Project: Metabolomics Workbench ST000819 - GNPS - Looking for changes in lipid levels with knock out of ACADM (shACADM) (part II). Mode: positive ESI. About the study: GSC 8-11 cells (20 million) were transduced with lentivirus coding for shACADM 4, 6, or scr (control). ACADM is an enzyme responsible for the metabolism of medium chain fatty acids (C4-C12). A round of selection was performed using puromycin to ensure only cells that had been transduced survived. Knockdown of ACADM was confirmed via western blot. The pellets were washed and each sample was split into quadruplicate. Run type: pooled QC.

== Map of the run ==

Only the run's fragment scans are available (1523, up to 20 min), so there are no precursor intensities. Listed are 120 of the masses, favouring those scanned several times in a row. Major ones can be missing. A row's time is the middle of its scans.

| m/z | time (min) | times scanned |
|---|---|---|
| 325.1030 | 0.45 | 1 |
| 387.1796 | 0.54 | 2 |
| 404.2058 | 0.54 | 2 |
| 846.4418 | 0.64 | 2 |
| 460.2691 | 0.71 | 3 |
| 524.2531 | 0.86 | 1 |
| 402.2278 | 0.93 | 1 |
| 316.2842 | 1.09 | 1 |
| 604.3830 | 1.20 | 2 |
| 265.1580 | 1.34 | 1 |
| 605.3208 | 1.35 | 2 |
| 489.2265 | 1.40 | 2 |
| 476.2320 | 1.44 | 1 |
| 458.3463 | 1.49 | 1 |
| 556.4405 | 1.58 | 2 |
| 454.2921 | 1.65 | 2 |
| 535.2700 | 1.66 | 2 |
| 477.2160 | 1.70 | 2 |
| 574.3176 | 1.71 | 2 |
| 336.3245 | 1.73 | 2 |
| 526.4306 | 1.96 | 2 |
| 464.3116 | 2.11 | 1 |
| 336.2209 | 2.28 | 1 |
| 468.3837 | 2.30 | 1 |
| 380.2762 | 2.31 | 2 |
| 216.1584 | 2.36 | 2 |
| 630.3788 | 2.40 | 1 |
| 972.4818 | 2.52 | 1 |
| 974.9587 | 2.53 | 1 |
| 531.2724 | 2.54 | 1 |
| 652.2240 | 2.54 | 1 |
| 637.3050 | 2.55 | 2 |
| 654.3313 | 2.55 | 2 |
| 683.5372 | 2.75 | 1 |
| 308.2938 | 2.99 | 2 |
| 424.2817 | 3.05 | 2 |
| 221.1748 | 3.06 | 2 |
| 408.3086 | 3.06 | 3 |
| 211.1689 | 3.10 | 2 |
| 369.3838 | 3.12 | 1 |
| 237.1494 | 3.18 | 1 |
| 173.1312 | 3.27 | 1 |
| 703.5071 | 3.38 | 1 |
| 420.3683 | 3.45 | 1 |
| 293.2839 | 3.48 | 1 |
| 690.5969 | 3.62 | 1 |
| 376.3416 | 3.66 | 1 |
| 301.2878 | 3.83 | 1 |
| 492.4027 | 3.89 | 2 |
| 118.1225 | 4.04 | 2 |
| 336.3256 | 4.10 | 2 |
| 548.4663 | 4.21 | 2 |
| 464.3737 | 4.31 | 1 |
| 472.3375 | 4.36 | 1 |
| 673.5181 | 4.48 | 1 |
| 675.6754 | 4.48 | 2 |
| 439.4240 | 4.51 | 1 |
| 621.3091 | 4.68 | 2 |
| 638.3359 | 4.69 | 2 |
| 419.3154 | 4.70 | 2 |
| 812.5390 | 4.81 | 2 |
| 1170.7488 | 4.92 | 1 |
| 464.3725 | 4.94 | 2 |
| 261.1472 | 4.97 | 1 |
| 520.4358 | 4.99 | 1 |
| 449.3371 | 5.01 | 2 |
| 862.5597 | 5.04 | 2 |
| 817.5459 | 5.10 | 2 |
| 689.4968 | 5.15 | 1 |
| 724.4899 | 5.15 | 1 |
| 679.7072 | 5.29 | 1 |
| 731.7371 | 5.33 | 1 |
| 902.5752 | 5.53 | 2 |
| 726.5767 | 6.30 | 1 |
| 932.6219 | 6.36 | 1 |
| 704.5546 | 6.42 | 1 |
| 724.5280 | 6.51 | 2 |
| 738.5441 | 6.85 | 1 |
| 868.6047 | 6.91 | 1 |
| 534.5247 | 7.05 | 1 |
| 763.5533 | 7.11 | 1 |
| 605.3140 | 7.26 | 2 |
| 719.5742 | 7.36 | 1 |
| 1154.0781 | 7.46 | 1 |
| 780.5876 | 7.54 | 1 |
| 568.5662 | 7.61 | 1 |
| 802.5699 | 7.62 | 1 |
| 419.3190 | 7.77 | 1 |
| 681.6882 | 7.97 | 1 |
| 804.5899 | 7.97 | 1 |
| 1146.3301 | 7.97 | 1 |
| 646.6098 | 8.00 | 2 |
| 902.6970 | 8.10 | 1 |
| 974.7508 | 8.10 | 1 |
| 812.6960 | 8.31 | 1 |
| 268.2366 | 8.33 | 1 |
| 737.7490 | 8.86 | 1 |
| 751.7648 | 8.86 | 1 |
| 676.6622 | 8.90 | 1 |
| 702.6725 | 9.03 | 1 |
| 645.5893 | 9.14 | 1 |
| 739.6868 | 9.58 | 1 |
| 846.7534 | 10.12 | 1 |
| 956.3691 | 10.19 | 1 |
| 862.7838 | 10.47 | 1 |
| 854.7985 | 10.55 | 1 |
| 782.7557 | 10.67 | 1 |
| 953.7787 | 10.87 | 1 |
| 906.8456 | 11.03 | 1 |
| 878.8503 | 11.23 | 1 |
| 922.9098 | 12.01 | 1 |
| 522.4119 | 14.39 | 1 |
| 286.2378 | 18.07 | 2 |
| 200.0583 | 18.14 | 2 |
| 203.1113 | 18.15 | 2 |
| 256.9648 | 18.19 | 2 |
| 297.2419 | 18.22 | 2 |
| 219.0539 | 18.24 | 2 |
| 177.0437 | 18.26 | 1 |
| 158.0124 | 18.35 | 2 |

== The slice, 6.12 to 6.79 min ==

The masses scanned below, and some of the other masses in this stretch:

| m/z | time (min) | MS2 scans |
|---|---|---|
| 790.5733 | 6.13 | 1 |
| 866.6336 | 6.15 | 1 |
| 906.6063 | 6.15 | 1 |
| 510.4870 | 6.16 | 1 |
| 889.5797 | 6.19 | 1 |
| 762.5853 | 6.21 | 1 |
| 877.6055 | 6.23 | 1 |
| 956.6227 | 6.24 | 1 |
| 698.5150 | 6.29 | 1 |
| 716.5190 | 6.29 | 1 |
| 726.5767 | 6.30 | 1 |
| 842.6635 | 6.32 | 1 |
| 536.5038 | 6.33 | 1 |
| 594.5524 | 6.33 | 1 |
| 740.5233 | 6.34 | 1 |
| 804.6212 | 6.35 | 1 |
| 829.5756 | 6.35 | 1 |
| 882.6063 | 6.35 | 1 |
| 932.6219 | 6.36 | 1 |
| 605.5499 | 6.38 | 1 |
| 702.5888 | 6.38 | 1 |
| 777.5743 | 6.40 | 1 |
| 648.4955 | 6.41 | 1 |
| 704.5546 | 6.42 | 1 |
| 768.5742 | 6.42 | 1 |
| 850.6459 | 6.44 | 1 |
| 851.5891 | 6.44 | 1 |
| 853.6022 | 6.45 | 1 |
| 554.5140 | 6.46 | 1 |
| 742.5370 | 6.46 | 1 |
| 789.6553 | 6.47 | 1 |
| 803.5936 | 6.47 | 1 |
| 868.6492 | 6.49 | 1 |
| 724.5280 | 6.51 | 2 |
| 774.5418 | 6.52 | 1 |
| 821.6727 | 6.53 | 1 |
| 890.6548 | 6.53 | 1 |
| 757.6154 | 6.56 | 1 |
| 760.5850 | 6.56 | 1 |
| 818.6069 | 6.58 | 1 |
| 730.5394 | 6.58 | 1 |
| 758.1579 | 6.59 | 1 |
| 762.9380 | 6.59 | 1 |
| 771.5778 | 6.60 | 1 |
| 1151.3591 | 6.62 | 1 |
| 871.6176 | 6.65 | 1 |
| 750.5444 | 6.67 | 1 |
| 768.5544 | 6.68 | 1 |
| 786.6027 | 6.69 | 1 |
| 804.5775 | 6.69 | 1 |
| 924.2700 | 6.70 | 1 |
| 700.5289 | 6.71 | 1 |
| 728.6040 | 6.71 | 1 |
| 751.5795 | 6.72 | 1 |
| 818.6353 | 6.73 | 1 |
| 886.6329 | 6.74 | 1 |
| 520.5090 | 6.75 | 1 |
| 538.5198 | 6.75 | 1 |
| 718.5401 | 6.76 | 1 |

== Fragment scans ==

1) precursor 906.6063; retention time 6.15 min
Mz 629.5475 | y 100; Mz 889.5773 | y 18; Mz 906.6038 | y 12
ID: Tentatively the lipid PI 38:3 (C47H85O13P, [M+NH4]+).
Fragment ions:
- 629.5475: C41H73O4+
- 889.5773: C47H86O13P+
- 906.6038: C47H89NO13P+ precursor

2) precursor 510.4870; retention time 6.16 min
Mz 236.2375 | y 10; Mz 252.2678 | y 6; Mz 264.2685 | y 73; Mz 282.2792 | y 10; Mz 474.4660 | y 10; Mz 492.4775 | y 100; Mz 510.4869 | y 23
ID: Lipid: Cer 18:1;O2/14:0 (C32H63NO3, [M+H]+).
Fragment ions:
- 236.2375: C16H30N+
- 252.2678: C17H34N+
- 264.2685: C18H34N+
- 282.2792: C18H36NO+
- 474.4660: C32H60NO+
- 492.4775: C32H62NO2+
- 510.4869: C32H64NO3+ precursor

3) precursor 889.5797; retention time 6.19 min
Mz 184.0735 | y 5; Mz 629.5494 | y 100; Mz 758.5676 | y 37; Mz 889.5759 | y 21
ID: Elutes with scan 1, and together they fit one molecule, C47H85O13P, as [M+NH4]+ there and [M+H]+ here. The ion is then C47H86O13P+.
Fragment ions:
- 629.5494: C41H73O4+
- 889.5759: C47H86O13P+ precursor

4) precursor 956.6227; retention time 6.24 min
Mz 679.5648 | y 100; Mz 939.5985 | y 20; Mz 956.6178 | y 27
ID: Likely the lipid PI 42:6 (C51H87O13P, [M+NH4]+).
Fragment ions:
- 939.5985: C51H88O13P+
- 956.6178: C51H91NO13P+ precursor

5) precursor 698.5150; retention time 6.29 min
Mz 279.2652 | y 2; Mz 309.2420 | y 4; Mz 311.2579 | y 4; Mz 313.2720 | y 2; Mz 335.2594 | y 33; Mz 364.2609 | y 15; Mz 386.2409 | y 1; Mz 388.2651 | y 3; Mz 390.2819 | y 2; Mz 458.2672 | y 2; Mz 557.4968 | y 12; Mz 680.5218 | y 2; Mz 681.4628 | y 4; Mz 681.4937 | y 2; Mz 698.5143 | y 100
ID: C39H73NO7P+; most likely C39H72NO7P as [M+H]+. No structure assigned. Class: Glycerophospholipids.
Fragment ions:
- 309.2420: C19H33O3+
- 311.2579: C19H35O3+
- 313.2720: C19H37O3+
- 335.2594: C21H35O3+
- 364.2609: C18H39NO4P+
- 458.2672: C23H41NO6P+
- 698.5143: C39H73NO7P+ precursor

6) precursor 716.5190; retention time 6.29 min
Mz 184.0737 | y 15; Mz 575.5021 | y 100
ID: Composition C39H75NO8P+; not identified further.
Fragment ions:
- 184.0737: C5H15NO4P+
- 575.5021: C37H67O4+

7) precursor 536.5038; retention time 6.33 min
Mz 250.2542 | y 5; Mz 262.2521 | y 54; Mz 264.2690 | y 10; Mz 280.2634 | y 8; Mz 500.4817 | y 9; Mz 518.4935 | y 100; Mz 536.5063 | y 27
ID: C34H66NO3+; most likely C34H65NO3 as [M+H]+. No structure assigned.
Fragment ions:
- 250.2542: C17H32N+
- 262.2521: C18H32N+
- 264.2690: C18H34N+
- 280.2634: C18H34NO+
- 500.4817: C34H62NO+
- 518.4935: C34H64NO2+
- 536.5063: C34H66NO3+ precursor

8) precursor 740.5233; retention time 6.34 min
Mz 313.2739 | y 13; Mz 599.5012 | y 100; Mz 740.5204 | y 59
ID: Composition C41H75NO8P+; not identified further.
Fragment ions:
- 313.2739: C19H37O3+
- 599.5012: C39H67O4+
- 740.5204: C41H75NO8P+ precursor

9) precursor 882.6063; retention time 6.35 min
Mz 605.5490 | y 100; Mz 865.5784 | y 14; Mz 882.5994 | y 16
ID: C45H89NO13P+; most likely C45H85O13P as [M+NH4]+. No structure assigned.
Fragment ions:
- 605.5490: C39H73O4+
- 865.5784: C45H86O13P+
- 882.5994: C45H89NO13P+ precursor

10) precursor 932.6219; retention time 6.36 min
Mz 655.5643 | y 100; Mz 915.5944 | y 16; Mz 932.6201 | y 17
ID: C49H91NO13P+; most likely C49H87O13P as [M+NH4]+. No structure assigned.
Fragment ions:
- 655.5643: C43H75O4+
- 915.5944: C49H88O13P+
- 932.6201: C49H91NO13P+ precursor

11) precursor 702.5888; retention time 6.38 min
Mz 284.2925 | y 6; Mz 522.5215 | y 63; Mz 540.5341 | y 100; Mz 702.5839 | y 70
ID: C40H79NO8, [M+H]+: HexCer 34:0;O2 or an isomer (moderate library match).
Fragment ions:
- 522.5215: C34H68NO2+
- 540.5341: C34H70NO3+
- 702.5839: C40H80NO8+ precursor

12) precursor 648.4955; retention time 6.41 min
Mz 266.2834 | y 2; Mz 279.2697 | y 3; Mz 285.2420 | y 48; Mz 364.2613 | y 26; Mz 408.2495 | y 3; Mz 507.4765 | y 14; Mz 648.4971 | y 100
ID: C35H71NO7P+; most likely C35H70NO7P as [M+H]+. No structure assigned.
Fragment ions:
- 266.2834: C18H36N+
- 279.2697: C19H35O+
- 285.2420: C17H33O3+
- 364.2613: C18H39NO4P+
- 408.2495: C19H39NO6P+
- 507.4765: C33H63O3+
- 648.4971: C35H71NO7P+ precursor

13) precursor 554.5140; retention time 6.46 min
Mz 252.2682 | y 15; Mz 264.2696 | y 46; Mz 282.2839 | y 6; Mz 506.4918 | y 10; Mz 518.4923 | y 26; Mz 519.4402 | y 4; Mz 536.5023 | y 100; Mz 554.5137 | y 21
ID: C34H68NO4+; most likely C34H67NO4 as [M+H]+. No structure assigned. Class: Sphingolipids.
Fragment ions:
- 252.2682: C17H34N+
- 264.2696: C18H34N+
- 506.4918: C33H64NO2+
- 518.4923: C34H64NO2+
- 536.5023: C34H66NO3+
- 554.5137: C34H68NO4+ precursor

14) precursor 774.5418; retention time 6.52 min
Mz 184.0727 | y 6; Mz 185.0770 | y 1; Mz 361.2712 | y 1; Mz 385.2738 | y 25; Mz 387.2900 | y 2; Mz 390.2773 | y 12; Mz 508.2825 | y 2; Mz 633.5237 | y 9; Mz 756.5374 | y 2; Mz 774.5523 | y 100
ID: Composition C45H77NO7P+; not identified further.
Fragment ions:
- 184.0727: C5H15NO4P+
- 361.2712: C23H37O3+
- 387.2900: C25H39O3+
- 508.2825: C27H43NO6P+
- 633.5237: C43H69O3+
- 756.5374: C45H75NO6P+
- 774.5523: C45H77NO7P+ precursor

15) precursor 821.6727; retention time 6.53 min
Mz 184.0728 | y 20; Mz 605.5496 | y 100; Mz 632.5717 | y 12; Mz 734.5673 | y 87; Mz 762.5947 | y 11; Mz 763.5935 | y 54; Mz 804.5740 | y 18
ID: Composition C45H94N2O8P+; not identified further.
Fragment ions:
- 184.0728: C5H15NO4P+
- 632.5717: C37H79NO4P+
- 734.5673: C40H81NO8P+
- 763.5935: C41H84N2O8P+

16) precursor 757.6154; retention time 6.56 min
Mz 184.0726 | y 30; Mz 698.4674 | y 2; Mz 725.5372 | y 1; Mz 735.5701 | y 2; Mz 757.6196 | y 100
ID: [M+H]+ of SM 38:2;O2, C43H85N2O6P.
Fragment ions:
- 184.0726: C5H15NO4P+
- 757.6196: C43H86N2O6P+ precursor

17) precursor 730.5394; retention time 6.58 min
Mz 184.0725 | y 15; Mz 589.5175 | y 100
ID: Composition C40H77NO8P+; not identified further.
Fragment ions:
- 184.0725: C5H15NO4P+
- 589.5175: C38H69O4+

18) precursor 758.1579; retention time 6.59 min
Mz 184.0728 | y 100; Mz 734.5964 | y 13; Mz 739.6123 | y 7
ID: Formula: undetermined. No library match.

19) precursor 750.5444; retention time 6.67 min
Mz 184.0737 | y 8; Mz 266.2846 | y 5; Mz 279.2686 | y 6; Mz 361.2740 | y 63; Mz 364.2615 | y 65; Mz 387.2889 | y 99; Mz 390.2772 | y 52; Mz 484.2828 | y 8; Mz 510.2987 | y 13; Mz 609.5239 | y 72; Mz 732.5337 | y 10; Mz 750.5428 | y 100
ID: Composition C43H77NO7P+; not identified further.
Fragment ions:
- 184.0737: C5H15NO4P+
- 266.2846: C18H36N+
- 279.2686: C19H35O+
- 361.2740: C23H37O3+
- 387.2889: C25H39O3+
- 484.2828: C25H43NO6P+
- 510.2987: C27H45NO6P+
- 609.5239: C41H69O3+
- 732.5337: C43H75NO6P+
- 750.5428: C43H77NO7P+ precursor

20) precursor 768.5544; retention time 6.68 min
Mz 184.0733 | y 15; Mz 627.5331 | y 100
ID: Composition C43H79NO8P+; not identified further.
Fragment ions:
- 184.0733: C5H15NO4P+
- 627.5331: C41H71O4+

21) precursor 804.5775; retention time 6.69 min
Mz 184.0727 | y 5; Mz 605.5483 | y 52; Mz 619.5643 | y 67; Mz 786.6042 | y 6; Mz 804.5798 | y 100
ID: [M+H]+ of PS 37:1, C43H82NO10P (rule-based lipid annotation).
Fragment ions:
- 605.5483: C39H73O4+
- 619.5643: C40H75O4+
- 804.5798: C43H83NO10P+ precursor

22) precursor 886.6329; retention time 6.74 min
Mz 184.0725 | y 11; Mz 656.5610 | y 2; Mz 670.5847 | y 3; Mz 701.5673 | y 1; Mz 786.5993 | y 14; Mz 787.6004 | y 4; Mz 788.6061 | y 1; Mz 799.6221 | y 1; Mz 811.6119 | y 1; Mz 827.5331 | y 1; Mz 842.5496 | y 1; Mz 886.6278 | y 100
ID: phosphatidylcholine; PC 44:8; C52H88NO8P; [M+H]+.
Fragment ions:
- 184.0725: C5H15NO4P+
- 656.5610: C42H74NO4+
- 886.6278: C52H89NO8P+ precursor

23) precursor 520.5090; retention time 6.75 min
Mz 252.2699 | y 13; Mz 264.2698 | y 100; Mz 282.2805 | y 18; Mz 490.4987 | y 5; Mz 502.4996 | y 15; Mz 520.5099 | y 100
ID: Composition C34H66NO2+; not identified further.
Fragment ions:
- 252.2699: C17H34N+
- 264.2698: C18H34N+
- 282.2805: C18H36NO+
- 490.4987: C33H64NO+
- 502.4996: C34H64NO+
- 520.5099: C34H66NO2+ precursor

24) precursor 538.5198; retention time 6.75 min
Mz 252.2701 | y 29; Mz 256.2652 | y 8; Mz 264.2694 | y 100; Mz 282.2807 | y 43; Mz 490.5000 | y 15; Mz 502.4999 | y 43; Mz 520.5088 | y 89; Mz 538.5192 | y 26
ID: Level 3: Cer 18:1;O2/16:0 | C34H67NO3 | [M+H]+.
Fragment ions:
- 252.2701: C17H34N+
- 264.2694: C18H34N+
- 282.2807: C18H36NO+
- 490.5000: C33H64NO+
- 502.4999: C34H64NO+
- 520.5088: C34H66NO2+
- 538.5192: C34H68NO3+ precursor

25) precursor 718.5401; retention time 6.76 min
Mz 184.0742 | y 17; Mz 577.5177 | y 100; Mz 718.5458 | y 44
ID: Composition C39H77NO8P+; not identified further.
Fragment ions:
- 184.0742: C5H15NO4P+
- 577.5177: C37H69O4+
- 718.5458: C39H77NO8P+ precursor

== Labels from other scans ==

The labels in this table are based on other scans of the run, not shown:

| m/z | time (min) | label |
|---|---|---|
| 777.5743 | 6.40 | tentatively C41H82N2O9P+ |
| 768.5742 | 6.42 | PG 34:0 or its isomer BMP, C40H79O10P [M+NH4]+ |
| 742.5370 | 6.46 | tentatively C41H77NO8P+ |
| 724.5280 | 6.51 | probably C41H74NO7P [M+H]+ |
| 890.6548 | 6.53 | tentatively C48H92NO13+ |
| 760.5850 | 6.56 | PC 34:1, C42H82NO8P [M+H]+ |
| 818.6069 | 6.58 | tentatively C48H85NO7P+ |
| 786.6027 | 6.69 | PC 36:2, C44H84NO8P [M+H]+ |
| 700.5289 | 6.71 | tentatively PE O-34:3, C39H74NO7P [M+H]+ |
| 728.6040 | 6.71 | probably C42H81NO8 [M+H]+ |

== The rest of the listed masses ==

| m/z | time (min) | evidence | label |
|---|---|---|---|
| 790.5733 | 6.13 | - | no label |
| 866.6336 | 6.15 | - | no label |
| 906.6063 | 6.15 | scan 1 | tentatively PI 38:3, C47H85O13P [M+NH4]+ |
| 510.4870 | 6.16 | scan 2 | Cer 18:1;O2/14:0, C32H63NO3 [M+H]+ |
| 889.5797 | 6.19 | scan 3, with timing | probably [M+H]+ of the molecule that gives 906.6063 (tentatively PI 38:3) |
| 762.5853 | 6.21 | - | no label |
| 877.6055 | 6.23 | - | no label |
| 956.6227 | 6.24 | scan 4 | likely PI 42:6, C51H87O13P [M+NH4]+ |
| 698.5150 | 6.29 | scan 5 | probably C39H72NO7P [M+H]+ |
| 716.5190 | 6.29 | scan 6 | C39H75NO8P+ |
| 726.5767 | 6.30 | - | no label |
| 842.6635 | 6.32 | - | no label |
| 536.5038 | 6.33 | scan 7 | probably C34H65NO3 [M+H]+ |
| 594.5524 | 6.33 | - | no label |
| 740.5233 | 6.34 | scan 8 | C41H75NO8P+ |
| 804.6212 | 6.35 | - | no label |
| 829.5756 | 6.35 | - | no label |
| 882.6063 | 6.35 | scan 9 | probably C45H85O13P [M+NH4]+ |
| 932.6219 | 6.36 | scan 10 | probably C49H87O13P [M+NH4]+ |
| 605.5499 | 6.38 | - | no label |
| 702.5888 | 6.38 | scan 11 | tentatively HexCer 34:0;O2 or an isomer, C40H79NO8 [M+H]+ |
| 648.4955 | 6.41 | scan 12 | probably C35H70NO7P [M+H]+ |
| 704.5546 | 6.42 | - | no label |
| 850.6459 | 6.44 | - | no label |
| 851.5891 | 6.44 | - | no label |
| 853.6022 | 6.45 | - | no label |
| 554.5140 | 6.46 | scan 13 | probably C34H67NO4 [M+H]+ |
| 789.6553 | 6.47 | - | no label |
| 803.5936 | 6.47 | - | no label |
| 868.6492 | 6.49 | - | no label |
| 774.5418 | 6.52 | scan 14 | C45H77NO7P+ |
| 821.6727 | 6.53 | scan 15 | C45H94N2O8P+ |
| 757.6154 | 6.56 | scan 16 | SM 38:2;O2, C43H85N2O6P [M+H]+ |
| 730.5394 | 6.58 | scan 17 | C40H77NO8P+ |
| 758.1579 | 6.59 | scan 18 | no label |
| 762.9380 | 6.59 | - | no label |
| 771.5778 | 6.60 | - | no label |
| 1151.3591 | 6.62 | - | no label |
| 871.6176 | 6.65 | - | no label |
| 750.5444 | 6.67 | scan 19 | C43H77NO7P+ |
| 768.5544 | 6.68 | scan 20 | C43H79NO8P+ |
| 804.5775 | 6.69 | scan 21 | PS 37:1, C43H82NO10P [M+H]+ |
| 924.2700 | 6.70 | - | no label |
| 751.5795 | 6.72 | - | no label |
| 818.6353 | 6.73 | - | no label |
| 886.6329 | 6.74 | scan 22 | PC 44:8, C52H88NO8P [M+H]+ |
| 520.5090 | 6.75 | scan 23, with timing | probably [M+H-H2O]+ of the molecule that gives 538.5198 (Cer 18:1;O2/16:0) |
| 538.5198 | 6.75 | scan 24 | Cer 18:1;O2/16:0, C34H67NO3 [M+H]+ |
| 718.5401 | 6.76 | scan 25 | C39H77NO8P+ |

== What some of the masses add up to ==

- At 6.15 min, 2 masses probably come from one molecule, tentatively PI 38:3 (C47H85O13P): 906.6063 [M+NH4]+ and 889.5797 [M+H]+.
- At 6.75 min, 2 masses probably come from one molecule, Cer 18:1;O2/16:0 (C34H67NO3): 538.5198 [M+H]+ and 520.5090 [M+H-H2O]+.